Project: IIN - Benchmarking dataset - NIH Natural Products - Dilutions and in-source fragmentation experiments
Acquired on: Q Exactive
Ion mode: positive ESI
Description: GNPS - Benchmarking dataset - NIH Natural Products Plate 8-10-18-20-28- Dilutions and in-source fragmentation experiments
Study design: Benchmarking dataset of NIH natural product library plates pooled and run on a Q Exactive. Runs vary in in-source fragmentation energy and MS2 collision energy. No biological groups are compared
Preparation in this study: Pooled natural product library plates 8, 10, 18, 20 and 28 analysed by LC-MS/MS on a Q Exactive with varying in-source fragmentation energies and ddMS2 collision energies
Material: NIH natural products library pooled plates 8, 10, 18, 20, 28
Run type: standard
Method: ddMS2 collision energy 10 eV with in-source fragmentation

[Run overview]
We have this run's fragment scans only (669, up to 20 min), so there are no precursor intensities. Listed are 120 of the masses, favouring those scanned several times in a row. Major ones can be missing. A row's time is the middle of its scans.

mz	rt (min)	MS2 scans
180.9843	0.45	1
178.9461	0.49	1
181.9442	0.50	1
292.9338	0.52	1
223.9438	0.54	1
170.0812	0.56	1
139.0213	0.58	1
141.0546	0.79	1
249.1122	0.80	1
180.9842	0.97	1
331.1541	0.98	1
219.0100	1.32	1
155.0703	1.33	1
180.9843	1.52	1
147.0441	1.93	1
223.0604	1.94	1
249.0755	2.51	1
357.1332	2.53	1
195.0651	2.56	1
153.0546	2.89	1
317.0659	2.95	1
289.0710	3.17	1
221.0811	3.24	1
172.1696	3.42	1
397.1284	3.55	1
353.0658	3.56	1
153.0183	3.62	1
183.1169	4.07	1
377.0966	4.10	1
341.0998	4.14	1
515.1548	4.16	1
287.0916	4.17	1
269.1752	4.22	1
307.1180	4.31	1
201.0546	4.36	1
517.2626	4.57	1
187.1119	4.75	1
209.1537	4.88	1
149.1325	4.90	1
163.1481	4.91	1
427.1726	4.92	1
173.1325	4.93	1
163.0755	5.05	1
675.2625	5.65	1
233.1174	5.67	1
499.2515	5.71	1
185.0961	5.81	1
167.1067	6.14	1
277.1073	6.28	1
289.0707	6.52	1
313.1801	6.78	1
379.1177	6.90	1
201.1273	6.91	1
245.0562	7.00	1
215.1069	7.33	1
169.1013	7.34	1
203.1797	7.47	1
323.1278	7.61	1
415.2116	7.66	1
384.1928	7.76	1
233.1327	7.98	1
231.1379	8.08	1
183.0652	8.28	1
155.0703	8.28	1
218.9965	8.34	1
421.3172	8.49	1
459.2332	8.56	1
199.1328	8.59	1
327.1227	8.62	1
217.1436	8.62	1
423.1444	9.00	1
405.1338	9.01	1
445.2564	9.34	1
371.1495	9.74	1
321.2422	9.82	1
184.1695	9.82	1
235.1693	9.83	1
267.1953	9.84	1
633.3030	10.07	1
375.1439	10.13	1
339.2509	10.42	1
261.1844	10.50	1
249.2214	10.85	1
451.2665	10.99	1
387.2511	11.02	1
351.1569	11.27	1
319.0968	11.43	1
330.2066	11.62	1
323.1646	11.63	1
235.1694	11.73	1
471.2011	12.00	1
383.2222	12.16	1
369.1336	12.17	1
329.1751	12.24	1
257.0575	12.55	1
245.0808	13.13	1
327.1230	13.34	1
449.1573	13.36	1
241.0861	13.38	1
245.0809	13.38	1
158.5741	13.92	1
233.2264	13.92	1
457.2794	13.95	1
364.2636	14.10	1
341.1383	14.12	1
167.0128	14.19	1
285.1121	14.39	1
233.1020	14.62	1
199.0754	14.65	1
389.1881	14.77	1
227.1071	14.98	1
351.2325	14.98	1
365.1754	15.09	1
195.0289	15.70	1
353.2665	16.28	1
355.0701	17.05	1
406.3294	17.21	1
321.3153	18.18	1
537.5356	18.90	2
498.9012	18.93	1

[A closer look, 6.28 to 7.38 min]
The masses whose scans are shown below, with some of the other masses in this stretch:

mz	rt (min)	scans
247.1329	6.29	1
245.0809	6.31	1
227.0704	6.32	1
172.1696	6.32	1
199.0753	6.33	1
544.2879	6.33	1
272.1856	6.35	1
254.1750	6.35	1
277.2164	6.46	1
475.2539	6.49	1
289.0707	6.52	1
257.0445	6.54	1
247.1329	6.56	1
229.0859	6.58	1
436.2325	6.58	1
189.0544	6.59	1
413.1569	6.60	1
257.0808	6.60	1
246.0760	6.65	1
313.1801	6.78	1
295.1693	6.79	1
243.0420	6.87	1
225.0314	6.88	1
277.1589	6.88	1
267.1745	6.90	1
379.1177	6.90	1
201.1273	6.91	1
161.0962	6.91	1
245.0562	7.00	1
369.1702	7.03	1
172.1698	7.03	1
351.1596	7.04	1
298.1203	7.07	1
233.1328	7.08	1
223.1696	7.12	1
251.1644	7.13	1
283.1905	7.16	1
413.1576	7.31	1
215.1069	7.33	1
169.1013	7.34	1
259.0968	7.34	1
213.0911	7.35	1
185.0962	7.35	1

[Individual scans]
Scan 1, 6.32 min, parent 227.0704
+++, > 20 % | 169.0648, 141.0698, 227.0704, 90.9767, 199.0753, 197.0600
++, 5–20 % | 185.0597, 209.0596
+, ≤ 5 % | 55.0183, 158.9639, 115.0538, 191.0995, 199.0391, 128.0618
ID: The ion is C14H11O3+.
Annotated peaks: 55.0183 = C3H3O+ | 141.0698 = C11H9+ (loss of C3H2O3) | 169.0648 = C12H9O+ (loss of C2H2O2) | 185.0597 = C12H9O2+ (loss of C2H2O) | 197.0600 = C13H9O2+ (loss of CH2O) | 199.0753 = C13H11O2+ (loss of CO) | 209.0596 = C14H9O2+ (loss of H2O) | 227.0704 = C14H11O3+ precursor

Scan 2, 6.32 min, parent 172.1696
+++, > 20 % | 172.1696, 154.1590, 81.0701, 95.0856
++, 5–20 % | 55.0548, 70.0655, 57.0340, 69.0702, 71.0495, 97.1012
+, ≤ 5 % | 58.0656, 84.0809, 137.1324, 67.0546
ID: The ion is C10H22NO+.
Annotated peaks: 55.0548 = C4H7+ | 57.0340 = C3H5O+ | 58.0656 = C3H8N+ | 67.0546 = C5H7+ | 69.0702 = C5H9+ | 70.0655 = C4H8N+ | 71.0495 = C4H7O+ | 81.0701 = C6H9+ | 84.0809 = C5H10N+ (loss of C5H12O) | 95.0856 = C7H11+ | 97.1012 = C7H13+ (loss of C3H9NO) | 137.1324 = C10H17+ (loss of H2O + NH3) | 154.1590 = C10H20N+ (loss of H2O) | 172.1696 = C10H22NO+ precursor

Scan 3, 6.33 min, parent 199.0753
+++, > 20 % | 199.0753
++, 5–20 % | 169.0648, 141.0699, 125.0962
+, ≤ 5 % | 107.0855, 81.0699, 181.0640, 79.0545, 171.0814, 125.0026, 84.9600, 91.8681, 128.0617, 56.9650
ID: The ion is C13H11O2+.
Chance of each structure for C13H10O2 [M+H]+: 3-(2-Furanyl)-2-phenyl-2-propenal, O=CC(=Cc1ccco1)c1ccccc1: 0.12 | 9-(furan-2-yl)nona-2,8-dien-4,6-diyn-1-ol, OCC=CC#CC#CC=Cc1ccco1: 0.06 | something else: 0.82
Annotated peaks: 79.0545 = C6H7+ | 128.0617 = C10H8+• | 141.0699 = C11H9+ (loss of C2H2O2) | 169.0648 = C12H9O+ (loss of CH2O) | 171.0814 = C12H11O+ (loss of CO) | 181.0640 = C13H9O+ (loss of H2O) | 199.0753 = C13H11O2+ precursor

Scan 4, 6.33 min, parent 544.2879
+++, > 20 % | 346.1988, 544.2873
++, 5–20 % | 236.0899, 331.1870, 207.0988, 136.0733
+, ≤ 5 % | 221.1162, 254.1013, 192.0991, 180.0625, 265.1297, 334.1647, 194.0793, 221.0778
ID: C28H43NNaO8+; most likely C28H43NO8 as [M+Na]+. No structure assigned.
Annotated peaks: 136.0733 = C6H11NNaO+ | 192.0991 = C9H15NNaO2+ | 207.0988 = C10H16NaO3+ | 236.0899 = C10H15NNaO4+ | 331.1870 = C18H28NaO4+ | 346.1988 = C18H29NNaO4+ | 544.2873 = C28H43NNaO8+ precursor

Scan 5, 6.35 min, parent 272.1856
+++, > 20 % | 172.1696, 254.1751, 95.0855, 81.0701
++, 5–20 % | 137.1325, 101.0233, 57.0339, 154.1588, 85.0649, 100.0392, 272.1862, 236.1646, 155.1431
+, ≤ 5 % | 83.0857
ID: 4-oxo-4-(3-oxodecan-2-ylamino)butanoic acid, C14H25NO4, [M+H]+, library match (level 2). SMILES C(CCCC)CCC(=O)C(C)NC(=O)CCC(=O)O. (Lipids and lipid-like molecules > Fatty Acyls).
Annotated peaks: 57.0339 = C3H5O+ | 81.0701 = C6H9+ | 83.0857 = C6H11+ | 85.0649 = C5H9O+ | 95.0855 = C7H11+ | 100.0392 = C4H6NO2+ | 101.0233 = C4H5O3+ (*C(=O)CCC(=O)O) | 137.1325 = C10H17+ | 154.1588 = C10H20N+ | 155.1431 = C10H19O+ (*C(C)C(=O)CCCCCCC) | 172.1696 = C10H22NO+ (*NC(C)C(=O)CCCCCCC) | 236.1646 = C14H22NO2+ (loss of 2 H2O) | 254.1751 = C14H24NO3+ (loss of H2O) | 272.1862 = C14H26NO4+ precursor

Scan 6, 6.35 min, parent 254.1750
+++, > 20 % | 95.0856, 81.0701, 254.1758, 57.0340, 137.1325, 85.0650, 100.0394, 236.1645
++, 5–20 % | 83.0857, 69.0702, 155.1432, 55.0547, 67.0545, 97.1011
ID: Comes out with scan 5, and together they fit one molecule, C14H25NO4, as [M+H]+ there and [M+H-H2O]+ here. That would make the ion C14H24NO3+.
Annotated peaks: 55.0547 = C4H7+ | 57.0340 = C3H5O+ | 67.0545 = C5H7+ | 69.0702 = C5H9+ | 81.0701 = C6H9+ | 83.0857 = C6H11+ | 85.0650 = C5H9O+ | 95.0856 = C7H11+ | 97.1011 = C7H13+ | 100.0394 = C4H6NO2+ | 137.1325 = C10H17+ | 155.1432 = C10H19O+ (loss of C4H5NO2) | 236.1645 = C14H22NO2+ (loss of H2O) | 254.1758 = C14H24NO3+ precursor

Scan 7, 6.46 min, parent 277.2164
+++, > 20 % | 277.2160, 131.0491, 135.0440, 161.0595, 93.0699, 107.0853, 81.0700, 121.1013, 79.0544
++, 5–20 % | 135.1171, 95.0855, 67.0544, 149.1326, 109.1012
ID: The ion is C18H29O2+.
Annotated peaks: 67.0544 = C5H7+ | 79.0544 = C6H7+ | 81.0700 = C6H9+ | 93.0699 = C7H9+ | 95.0855 = C7H11+ | 107.0853 = C8H11+ | 109.1012 = C8H13+ | 121.1013 = C9H13+ | 131.0491 = C9H7O+ | 135.0440 = C8H7O2+ | 135.1171 = C10H15+ | 149.1326 = C11H17+ | 277.2160 = C18H29O2+ precursor

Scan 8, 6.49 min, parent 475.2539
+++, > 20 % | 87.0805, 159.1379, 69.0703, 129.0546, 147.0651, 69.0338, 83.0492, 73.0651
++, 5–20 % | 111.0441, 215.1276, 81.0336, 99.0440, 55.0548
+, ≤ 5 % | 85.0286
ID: The ion is C23H39O10+. Class: Peptidomimetics.
Annotated peaks: 55.0548 = C4H7+ | 69.0338 = C4H5O+ | 69.0703 = C5H9+ | 73.0651 = C4H9O+ | 81.0336 = C5H5O+ | 83.0492 = C5H7O+ | 85.0286 = C4H5O2+ | 87.0805 = C5H11O+ | 99.0440 = C5H7O2+ | 111.0441 = C6H7O2+ | 129.0546 = C6H9O3+ | 147.0651 = C6H11O4+ | 159.1379 = C9H19O2+ | 215.1276 = C11H19O4+

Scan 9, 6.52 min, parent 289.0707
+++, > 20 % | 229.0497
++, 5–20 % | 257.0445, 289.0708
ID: C15H13O6+; most likely C15H12O6 as [M+H]+. No structure assigned.
Annotated peaks: 229.0497 = C13H9O4+ (loss of C2H4O2) | 257.0445 = C14H9O5+ (loss of CH4O) | 289.0708 = C15H13O6+ precursor

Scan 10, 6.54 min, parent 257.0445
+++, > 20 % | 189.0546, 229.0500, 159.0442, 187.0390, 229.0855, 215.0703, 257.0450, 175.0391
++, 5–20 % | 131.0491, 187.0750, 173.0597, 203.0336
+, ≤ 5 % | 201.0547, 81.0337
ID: The ion is C14H9O5+.
Annotated peaks: 159.0442 = C10H7O2+ (loss of C4H2O3) | 173.0597 = C11H9O2+ (loss of C3O3) | 175.0391 = C10H7O3+ (loss of C4H2O2) | 187.0390 = C11H7O3+ (loss of C3H2O2) | 201.0547 = C12H9O3+ (loss of C2O2) | 203.0336 = C11H7O4+ (loss of C3H2O) | 229.0500 = C13H9O4+ (loss of CO) | 257.0450 = C14H9O5+ precursor

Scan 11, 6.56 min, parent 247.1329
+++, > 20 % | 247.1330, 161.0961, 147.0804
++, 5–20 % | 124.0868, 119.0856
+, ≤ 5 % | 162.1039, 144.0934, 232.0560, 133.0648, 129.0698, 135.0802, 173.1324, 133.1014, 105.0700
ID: The ion is C15H19O3+.
Annotated peaks: 105.0700 = C8H9+ | 119.0856 = C9H11+ | 129.0698 = C10H9+ | 133.0648 = C9H9O+ | 133.1014 = C10H13+ | 135.0802 = C9H11O+ | 144.0934 = C11H12+• | 147.0804 = C10H11O+ | 161.0961 = C11H13O+ (loss of C4H6O2) | 162.1039 = C11H14O+• | 173.1324 = C13H17+ (loss of C2H2O3) | 247.1330 = C15H19O3+ precursor

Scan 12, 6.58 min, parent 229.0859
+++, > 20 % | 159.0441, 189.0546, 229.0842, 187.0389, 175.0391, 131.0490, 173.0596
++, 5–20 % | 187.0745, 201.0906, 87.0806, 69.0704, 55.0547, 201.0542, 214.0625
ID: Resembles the [M+H-H2O]+ spectrum of Micromarin F (COc1ccc2ccc(=O)oc2c1CC=C(C)CO, m/z 243.1016); the precursor differs by -CH2. Ion formula C14H13O3+. The formula is firmer than the structure.
Annotated peaks: 55.0547 = C4H7+ | 131.0490 = C9H7O+ (loss of C5H6O2) | 159.0441 = C10H7O2+ (loss of C4H6O) | 173.0596 = C11H9O2+ (loss of C3H4O) | 175.0391 = C10H7O3+ (loss of C4H6) | 187.0389 = C11H7O3+ (loss of C3H6) | 187.0745 = C12H11O2+ (loss of C2H2O) | 189.0546 = C11H9O3+ (loss of C3H4) | 201.0542 = C12H9O3+ (loss of C2H4) | 201.0906 = C13H13O2+ (loss of CO) | 229.0842 = C14H13O3+ precursor

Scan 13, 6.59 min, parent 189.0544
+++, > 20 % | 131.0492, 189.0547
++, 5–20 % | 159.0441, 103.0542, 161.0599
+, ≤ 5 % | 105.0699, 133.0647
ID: The ion is C11H9O3+.
Annotated peaks: 103.0542 = C8H7+ (loss of C3H2O3) | 131.0492 = C9H7O+ (loss of C2H2O2) | 159.0441 = C10H7O2+ (loss of CH2O) | 161.0599 = C10H9O2+ (loss of CO) | 189.0547 = C11H9O3+ precursor

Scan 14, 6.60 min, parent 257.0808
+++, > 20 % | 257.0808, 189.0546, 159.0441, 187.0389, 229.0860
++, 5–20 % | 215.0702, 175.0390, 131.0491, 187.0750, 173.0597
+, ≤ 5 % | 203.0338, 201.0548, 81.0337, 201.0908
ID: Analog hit: Micromarin F | COc1ccc2ccc(=O)oc2c1CC=C(C)CO | [M+H-H2O]+ | delta +13.9793 | +O -H2. Ion formula C15H13O4+. The link is tentative.
Annotated peaks: 81.0337 = C5H5O+ | 131.0491 = C9H7O+ | 159.0441 = C10H7O2+ (loss of C5H6O2) | 173.0597 = C11H9O2+ (loss of C4H4O2) | 175.0390 = C10H7O3+ (loss of C5H6O) | 187.0389 = C11H7O3+ (loss of C4H6O) | 187.0750 = C12H11O2+ (loss of C3H2O2) | 189.0546 = C11H9O3+ (loss of C4H4O) | 201.0548 = C12H9O3+ (loss of C3H4O) | 201.0908 = C13H13O2+ (loss of C2O2) | 203.0338 = C11H7O4+ (loss of C4H6) | 215.0702 = C13H11O3+ (loss of C2H2O) | 229.0860 = C14H13O3+ (loss of CO) | 257.0808 = C15H13O4+ precursor

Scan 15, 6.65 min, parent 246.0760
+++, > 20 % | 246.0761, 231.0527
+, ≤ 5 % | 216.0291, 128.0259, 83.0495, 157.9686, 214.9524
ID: [M+H]+ of C13H11NO4; best candidate, uncertain: Haplopine, COc1c2ccoc2nc2c(OC)c(O)ccc12. Class: Quinolines and derivatives.
Chance of each structure for C13H11NO4 [M+H]+: Haplopine, COc1c2ccoc2nc2c(OC)c(O)ccc12: 0.55 | 4,7-Dimethoxyfuro[2,3-b]quinolin-8-ol, COc1ccc2c(OC)c3ccoc3nc2c1O: 0.07 | COc1cc2c(OC)c3ccoc3nc2cc1O: 0.04 | 4,8-dimethoxyfuro[2,3-b]quinolin-5-ol, COc1ccc(O)c2c(OC)c3ccoc3nc12: 0.03 | something else: 0.31
Annotated peaks: 231.0527 = C12H9NO4+• | 246.0761 = C13H12NO4+ precursor

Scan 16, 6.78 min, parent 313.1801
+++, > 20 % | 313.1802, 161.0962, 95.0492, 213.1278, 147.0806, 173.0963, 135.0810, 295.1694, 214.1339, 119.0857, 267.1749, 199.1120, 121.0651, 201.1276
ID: The ion is C20H25O3+.
Annotated peaks: 95.0492 = C6H7O+ | 119.0857 = C9H11+ | 121.0651 = C8H9O+ | 135.0810 = C9H11O+ | 147.0806 = C10H11O+ | 161.0962 = C11H13O+ | 173.0963 = C12H13O+ | 199.1120 = C14H15O+ | 201.1276 = C14H17O+ | 213.1278 = C15H17O+ | 267.1749 = C19H23O+ (loss of CH2O2) | 295.1694 = C20H23O2+ (loss of H2O) | 313.1802 = C20H25O3+ precursor

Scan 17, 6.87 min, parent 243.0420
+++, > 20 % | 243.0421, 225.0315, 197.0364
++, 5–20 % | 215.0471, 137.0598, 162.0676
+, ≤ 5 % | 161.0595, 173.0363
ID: C11H12ClO4+; most likely C11H11ClO4 as [M+H]+. No structure assigned. Class: Benzopyrans.
Annotated peaks: 137.0598 = C8H9O2+ | 162.0676 = C10H10O2+• | 197.0364 = C10H10ClO2+ (loss of CH2O2) | 215.0471 = C10H12ClO3+ (loss of CO) | 225.0315 = C11H10ClO3+ (loss of H2O) | 243.0421 = C11H12ClO4+ precursor

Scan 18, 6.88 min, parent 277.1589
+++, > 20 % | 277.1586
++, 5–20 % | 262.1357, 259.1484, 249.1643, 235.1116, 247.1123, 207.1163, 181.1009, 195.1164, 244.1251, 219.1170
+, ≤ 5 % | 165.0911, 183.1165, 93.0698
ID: The ion is C20H21O+.
Annotated peaks: 93.0698 = C7H9+ | 181.1009 = C14H13+ (loss of C6H8O) | 183.1165 = C14H15+ (loss of C6H6O) | 195.1164 = C15H15+ (loss of C5H6O) | 207.1163 = C16H15+ (loss of C4H6O) | 219.1170 = C17H15+ (loss of C3H6O) | 235.1116 = C17H15O+ (loss of C3H6) | 244.1251 = C19H16+• | 247.1123 = C18H15O+ (loss of C2H6) | 249.1643 = C19H21+ (loss of CO) | 259.1484 = C20H19+ (loss of H2O) | 262.1357 = C19H18O+• | 277.1586 = C20H21O+ precursor

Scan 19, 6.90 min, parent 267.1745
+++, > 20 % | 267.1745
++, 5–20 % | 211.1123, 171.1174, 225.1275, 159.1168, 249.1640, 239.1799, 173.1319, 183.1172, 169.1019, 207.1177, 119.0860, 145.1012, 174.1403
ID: The ion is C19H23O+. Class: Prenol lipids.
Annotated peaks: 119.0860 = C9H11+ | 145.1012 = C11H13+ | 159.1168 = C12H15+ | 169.1019 = C13H13+ (loss of C6H10O) | 171.1174 = C13H15+ (loss of C6H8O) | 173.1319 = C13H17+ (loss of C6H6O) | 174.1403 = C13H18+• | 183.1172 = C14H15+ (loss of C5H8O) | 207.1177 = C16H15+ (loss of C3H8O) | 211.1123 = C15H15O+ (loss of C4H8) | 225.1275 = C16H17O+ (loss of C3H6) | 239.1799 = C18H23+ (loss of CO) | 249.1640 = C19H21+ (loss of H2O) | 267.1745 = C19H23O+ precursor

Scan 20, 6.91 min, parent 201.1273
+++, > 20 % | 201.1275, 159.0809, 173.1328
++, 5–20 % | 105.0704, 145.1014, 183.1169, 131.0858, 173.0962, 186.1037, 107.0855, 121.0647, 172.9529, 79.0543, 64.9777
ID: Ion formula probably C14H17O+. The call may need more than this one scan.
Chance of each structure for C14H18O2 [M+H-H2O]+: CC1(C)C=C2CCc3cocc3C(O)C2C1: 0.08 | CC1=C2CC(C)(C)C=C2C(=O)C(O)C12CC2: 0.06 | C=C1CCCC2(C)C1Cc1ccoc1C2O: 0.04 | C=C1CCCC2(C)C1Cc1occc1C2O: 0.03 | something else: 0.79
Annotated peaks: 79.0543 = C6H7+ | 105.0704 = C8H9+ (loss of C6H8O) | 107.0855 = C8H11+ (loss of C6H6O) | 121.0647 = C8H9O+ (loss of C6H8) | 131.0858 = C10H11+ (loss of C4H6O) | 145.1014 = C11H13+ (loss of C3H4O) | 159.0809 = C11H11O+ (loss of C3H6) | 173.0962 = C12H13O+ (loss of C2H4) | 173.1328 = C13H17+ (loss of CO) | 183.1169 = C14H15+ (loss of H2O) | 186.1037 = C13H14O+• | 201.1275 = C14H17O+ precursor

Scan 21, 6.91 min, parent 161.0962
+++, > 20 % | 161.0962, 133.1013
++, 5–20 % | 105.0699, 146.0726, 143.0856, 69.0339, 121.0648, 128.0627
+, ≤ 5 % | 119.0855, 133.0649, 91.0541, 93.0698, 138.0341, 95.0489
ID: The ion is C11H13O+.
Annotated peaks: 69.0339 = C4H5O+ (loss of C7H8) | 91.0541 = C7H7+ (loss of C4H6O) | 93.0698 = C7H9+ (loss of C4H4O) | 95.0489 = C6H7O+ (loss of C5H6) | 105.0699 = C8H9+ (loss of C3H4O) | 119.0855 = C9H11+ (loss of C2H2O) | 121.0648 = C8H9O+ (loss of C3H4) | 128.0627 = C10H8+• | 133.0649 = C9H9O+ (loss of C2H4) | 133.1013 = C10H13+ (loss of CO) | 143.0856 = C11H11+ (loss of H2O) | 146.0726 = C10H10O+• | 161.0962 = C11H13O+ precursor

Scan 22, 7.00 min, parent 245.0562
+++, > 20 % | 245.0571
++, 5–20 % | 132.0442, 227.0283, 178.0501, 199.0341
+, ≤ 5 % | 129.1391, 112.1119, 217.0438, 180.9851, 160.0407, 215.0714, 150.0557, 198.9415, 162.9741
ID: Unknown.

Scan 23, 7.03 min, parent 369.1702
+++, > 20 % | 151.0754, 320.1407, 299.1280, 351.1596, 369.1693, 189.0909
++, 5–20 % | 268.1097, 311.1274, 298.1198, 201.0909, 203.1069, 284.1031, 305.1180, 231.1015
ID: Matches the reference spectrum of eudesmin. Formula C22H26O6, ion [M+H-H2O]+, structure COc1ccc(C2OCC3C(c4ccc(OC)c(OC)c4)OCC23)cc1OC. (Lignans, neolignans and related compounds > Furanoid lignans).
Annotated peaks: 151.0754 = C9H11O2+ | 189.0909 = C12H13O2+ | 201.0909 = C13H13O2+ | 203.1069 = C13H15O2+ | 231.1015 = C14H15O3+ | 268.1097 = C17H16O3+• | 298.1198 = C18H18O4+• | 299.1280 = C18H19O4+ (loss of C4H6O) | 305.1180 = C20H17O3+ | 311.1274 = C19H19O4+ (loss of C3H6O) | 320.1407 = C21H20O3+• | 351.1596 = C22H23O4+ (loss of H2O) | 369.1693 = C22H25O5+ precursor

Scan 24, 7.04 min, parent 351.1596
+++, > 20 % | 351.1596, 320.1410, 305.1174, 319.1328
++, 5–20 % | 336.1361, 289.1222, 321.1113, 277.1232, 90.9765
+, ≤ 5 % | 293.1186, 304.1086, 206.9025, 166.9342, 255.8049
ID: Appears at about the same time as scan 23, and together they fit one molecule, C22H26O6, as [M+H-H2O]+ there and [M+H-2H2O]+ here. That would make the ion C22H23O4+.
Annotated peaks: 277.1232 = C19H17O2+ (loss of C3H6O2) | 289.1222 = C20H17O2+ (loss of C2H6O2) | 305.1174 = C20H17O3+ (loss of C2H6O) | 319.1328 = C21H19O3+ (loss of CH4O) | 320.1410 = C21H20O3+• | 321.1113 = C20H17O4+ (loss of C2H6) | 336.1361 = C21H20O4+• | 351.1596 = C22H23O4+ precursor

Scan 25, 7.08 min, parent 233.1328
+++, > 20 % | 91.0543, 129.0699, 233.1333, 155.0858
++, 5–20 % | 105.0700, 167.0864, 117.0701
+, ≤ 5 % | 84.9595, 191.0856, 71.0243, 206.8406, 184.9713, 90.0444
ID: The ion is C18H17+.
Annotated peaks: 91.0543 = C7H7+ | 105.0700 = C8H9+ | 117.0701 = C9H9+ | 129.0699 = C10H9+ | 155.0858 = C12H11+ (loss of C6H6) | 167.0864 = C13H11+ (loss of C5H6) | 191.0856 = C15H11+ (loss of C3H6) | 233.1333 = C18H17+ precursor

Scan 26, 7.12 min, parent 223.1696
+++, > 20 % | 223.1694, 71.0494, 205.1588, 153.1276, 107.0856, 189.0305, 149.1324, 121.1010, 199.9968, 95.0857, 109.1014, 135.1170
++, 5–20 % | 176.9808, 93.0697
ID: The ion is C14H23O2+.
Annotated peaks: 71.0494 = C4H7O+ | 93.0697 = C7H9+ | 95.0857 = C7H11+ | 107.0856 = C8H11+ | 109.1014 = C8H13+ | 121.1010 = C9H13+ | 135.1170 = C10H15+ (loss of C4H8O2) | 149.1324 = C11H17+ (loss of C3H6O2) | 153.1276 = C10H17O+ (loss of C4H6O) | 205.1588 = C14H21O+ (loss of H2O) | 223.1694 = C14H23O2+ precursor

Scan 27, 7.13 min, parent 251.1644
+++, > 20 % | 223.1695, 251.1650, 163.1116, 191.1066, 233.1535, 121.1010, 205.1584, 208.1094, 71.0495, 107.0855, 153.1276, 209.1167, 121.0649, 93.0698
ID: The ion is C15H23O3+. Class: Prenol lipids.
Annotated peaks: 71.0495 = C4H7O+ | 93.0698 = C7H9+ | 107.0855 = C8H11+ | 121.0649 = C8H9O+ | 121.1010 = C9H13+ | 153.1276 = C10H17O+ (loss of C5H6O2) | 163.1116 = C11H15O+ (loss of C4H8O2) | 191.1066 = C12H15O2+ (loss of C3H8O) | 205.1584 = C14H21O+ (loss of CH2O2) | 208.1094 = C12H16O3+• | 209.1167 = C12H17O3+ (loss of C3H6) | 223.1695 = C14H23O2+ (loss of CO) | 233.1535 = C15H21O2+ (loss of H2O) | 251.1650 = C15H23O3+ precursor

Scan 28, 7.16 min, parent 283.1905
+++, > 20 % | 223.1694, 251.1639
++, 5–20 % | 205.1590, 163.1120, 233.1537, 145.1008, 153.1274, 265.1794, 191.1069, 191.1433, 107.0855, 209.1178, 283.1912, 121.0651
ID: C16H27O4+; most likely C16H26O4 as [M+H]+. No structure assigned.
Annotated peaks: 107.0855 = C8H11+ | 121.0651 = C8H9O+ | 145.1008 = C11H13+ | 153.1274 = C10H17O+ | 163.1120 = C11H15O+ | 191.1433 = C13H19O+ (loss of C3H8O3) | 205.1590 = C14H21O+ (loss of C2H6O3) | 209.1178 = C12H17O3+ (loss of C4H10O) | 223.1694 = C14H23O2+ (loss of C2H4O2) | 233.1537 = C15H21O2+ | 251.1639 = C15H23O3+ (loss of CH4O) | 265.1794 = C16H25O3+ (loss of H2O) | 283.1912 = C16H27O4+ precursor

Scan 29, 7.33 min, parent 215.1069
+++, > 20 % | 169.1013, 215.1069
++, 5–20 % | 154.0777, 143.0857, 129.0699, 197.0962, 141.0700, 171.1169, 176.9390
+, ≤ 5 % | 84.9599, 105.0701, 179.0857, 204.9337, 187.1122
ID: The ion is C14H15O2+.
Annotated peaks: 129.0699 = C10H9+ (loss of C4H6O2) | 141.0700 = C11H9+ (loss of C3H6O2) | 143.0857 = C11H11+ (loss of C3H4O2) | 154.0777 = C12H10+• | 169.1013 = C13H13+ (loss of CH2O2) | 171.1169 = C13H15+ (loss of CO2) | 197.0962 = C14H13O+ (loss of H2O) | 215.1069 = C14H15O2+ precursor

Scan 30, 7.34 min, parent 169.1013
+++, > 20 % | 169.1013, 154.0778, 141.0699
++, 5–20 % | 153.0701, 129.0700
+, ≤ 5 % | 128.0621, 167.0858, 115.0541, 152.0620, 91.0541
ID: The ion is C13H13+.
Annotated peaks: 115.0541 = C9H7+ (loss of C4H6) | 129.0700 = C10H9+ (loss of C3H4) | 141.0699 = C11H9+ (loss of C2H4) | 153.0701 = C12H9+ (loss of CH4) | 154.0778 = C12H10+• | 169.1013 = C13H13+ precursor

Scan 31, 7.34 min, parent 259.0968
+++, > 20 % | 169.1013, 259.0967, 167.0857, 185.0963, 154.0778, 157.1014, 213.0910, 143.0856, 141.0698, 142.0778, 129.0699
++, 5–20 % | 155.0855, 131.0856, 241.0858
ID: The ion is C15H15O4+.
Annotated peaks: 129.0699 = C10H9+ | 131.0856 = C10H11+ | 141.0698 = C11H9+ | 142.0778 = C11H10+• | 143.0856 = C11H11+ | 154.0778 = C12H10+• | 155.0855 = C12H11+ | 157.1014 = C12H13+ | 167.0857 = C13H11+ (loss of C2H4O4) | 169.1013 = C13H13+ (loss of C2H2O4) | 185.0963 = C13H13O+ (loss of C2H2O3) | 213.0910 = C14H13O2+ (loss of CH2O2) | 241.0858 = C15H13O3+ (loss of H2O) | 259.0967 = C15H15O4+ precursor

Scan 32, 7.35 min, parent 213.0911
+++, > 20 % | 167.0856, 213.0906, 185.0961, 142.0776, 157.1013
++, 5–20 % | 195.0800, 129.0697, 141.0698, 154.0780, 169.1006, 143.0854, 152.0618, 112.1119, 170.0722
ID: The ion is C14H13O2+.
Annotated peaks: 129.0697 = C10H9+ (loss of C4H4O2) | 141.0698 = C11H9+ (loss of C3H4O2) | 142.0776 = C11H10+• | 143.0854 = C11H11+ (loss of C3H2O2) | 157.1013 = C12H13+ (loss of C2O2) | 167.0856 = C13H11+ (loss of CH2O2) | 169.1006 = C13H13+ (loss of CO2) | 185.0961 = C13H13O+ (loss of CO) | 195.0800 = C14H11O+ (loss of H2O) | 213.0906 = C14H13O2+ precursor

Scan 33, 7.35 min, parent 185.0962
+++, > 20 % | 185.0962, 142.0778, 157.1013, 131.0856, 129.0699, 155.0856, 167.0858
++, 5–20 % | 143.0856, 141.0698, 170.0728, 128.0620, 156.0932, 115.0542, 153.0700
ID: The ion is C13H13O+.
Annotated peaks: 115.0542 = C9H7+ (loss of C4H6O) | 128.0620 = C10H8+• | 129.0699 = C10H9+ (loss of C3H4O) | 131.0856 = C10H11+ (loss of C3H2O) | 141.0698 = C11H9+ (loss of C2H4O) | 142.0778 = C11H10+• | 143.0856 = C11H11+ (loss of C2H2O) | 153.0700 = C12H9+ (loss of CH4O) | 155.0856 = C12H11+ (loss of CH2O) | 157.1013 = C12H13+ (loss of CO) | 167.0858 = C13H11+ (loss of H2O) | 170.0728 = C12H10O+• | 185.0962 = C13H13O+ precursor

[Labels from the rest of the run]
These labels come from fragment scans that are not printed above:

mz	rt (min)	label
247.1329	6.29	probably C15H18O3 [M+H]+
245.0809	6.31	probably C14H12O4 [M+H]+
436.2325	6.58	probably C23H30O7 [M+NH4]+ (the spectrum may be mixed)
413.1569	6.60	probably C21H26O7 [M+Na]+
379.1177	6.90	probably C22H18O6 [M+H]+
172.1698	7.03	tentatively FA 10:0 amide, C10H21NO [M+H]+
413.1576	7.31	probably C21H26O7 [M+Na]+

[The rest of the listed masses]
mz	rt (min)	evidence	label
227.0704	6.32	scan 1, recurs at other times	C14H11O3+ (perhaps background, or a peak's tail)
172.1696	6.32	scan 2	C10H22NO+
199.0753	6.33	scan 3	C13H11O2+
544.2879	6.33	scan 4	probably C28H43NO8 [M+Na]+
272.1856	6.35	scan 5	putatively 4-oxo-4-(3-oxodecan-2-ylamino)butanoic acid, C14H25NO4 [M+H]+
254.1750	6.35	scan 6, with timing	probably [M+H-H2O]+ of the molecule that gives 272.1856 (putatively 4-oxo-4-(3-oxodecan-2-ylamino)butanoic acid)
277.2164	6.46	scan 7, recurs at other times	C18H29O2+ (perhaps background, or a peak's tail)
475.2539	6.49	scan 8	C23H39O10+
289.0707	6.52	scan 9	probably C15H12O6 [M+H]+
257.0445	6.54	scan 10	C14H9O5+
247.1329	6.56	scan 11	C15H19O3+
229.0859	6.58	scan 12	C14H13O3+
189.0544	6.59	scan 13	C11H9O3+
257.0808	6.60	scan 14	C15H13O4+
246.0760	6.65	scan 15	tentatively Haplopine, C13H11NO4 [M+H]+
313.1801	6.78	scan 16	C20H25O3+
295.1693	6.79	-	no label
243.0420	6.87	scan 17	probably C11H11ClO4 [M+H]+
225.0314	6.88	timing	probably [M+H-H2O]+ of the molecule that gives 243.0420 (C11H11ClO4)
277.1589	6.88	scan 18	C20H21O+
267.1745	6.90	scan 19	C19H23O+
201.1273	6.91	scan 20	tentatively C14H17O+
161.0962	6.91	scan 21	C11H13O+
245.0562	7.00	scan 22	no label
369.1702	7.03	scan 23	putatively eudesmin, C22H26O6 [M+H-H2O]+
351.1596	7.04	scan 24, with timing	probably [M+H-2H2O]+ of the molecule that gives 369.1702 (putatively eudesmin)
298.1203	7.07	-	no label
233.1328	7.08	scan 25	C18H17+
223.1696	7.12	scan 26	C14H23O2+
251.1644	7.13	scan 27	C15H23O3+
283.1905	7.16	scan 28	probably C16H26O4 [M+H]+
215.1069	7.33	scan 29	C14H15O2+
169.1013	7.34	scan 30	C13H13+
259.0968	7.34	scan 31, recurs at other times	C15H15O4+ (perhaps background, or a peak's tail)
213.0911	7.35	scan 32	C14H13O2+
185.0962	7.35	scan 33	C13H13O+

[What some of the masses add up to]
- At 6.35 min, 2 masses probably come from one molecule, putatively 4-oxo-4-(3-oxodecan-2-ylamino)butanoic acid (C14H25NO4): 272.1856 [M+H]+ and 254.1750 [M+H-H2O]+.
- At 6.87 min, 2 masses probably come from one molecule, C11H11ClO4: 243.0420 [M+H]+ and 225.0314 [M+H-H2O]+.
- At 7.03 min, 2 masses probably come from one molecule, putatively eudesmin (C22H26O6): 369.1702 [M+H-H2O]+ and 351.1596 [M+H-2H2O]+.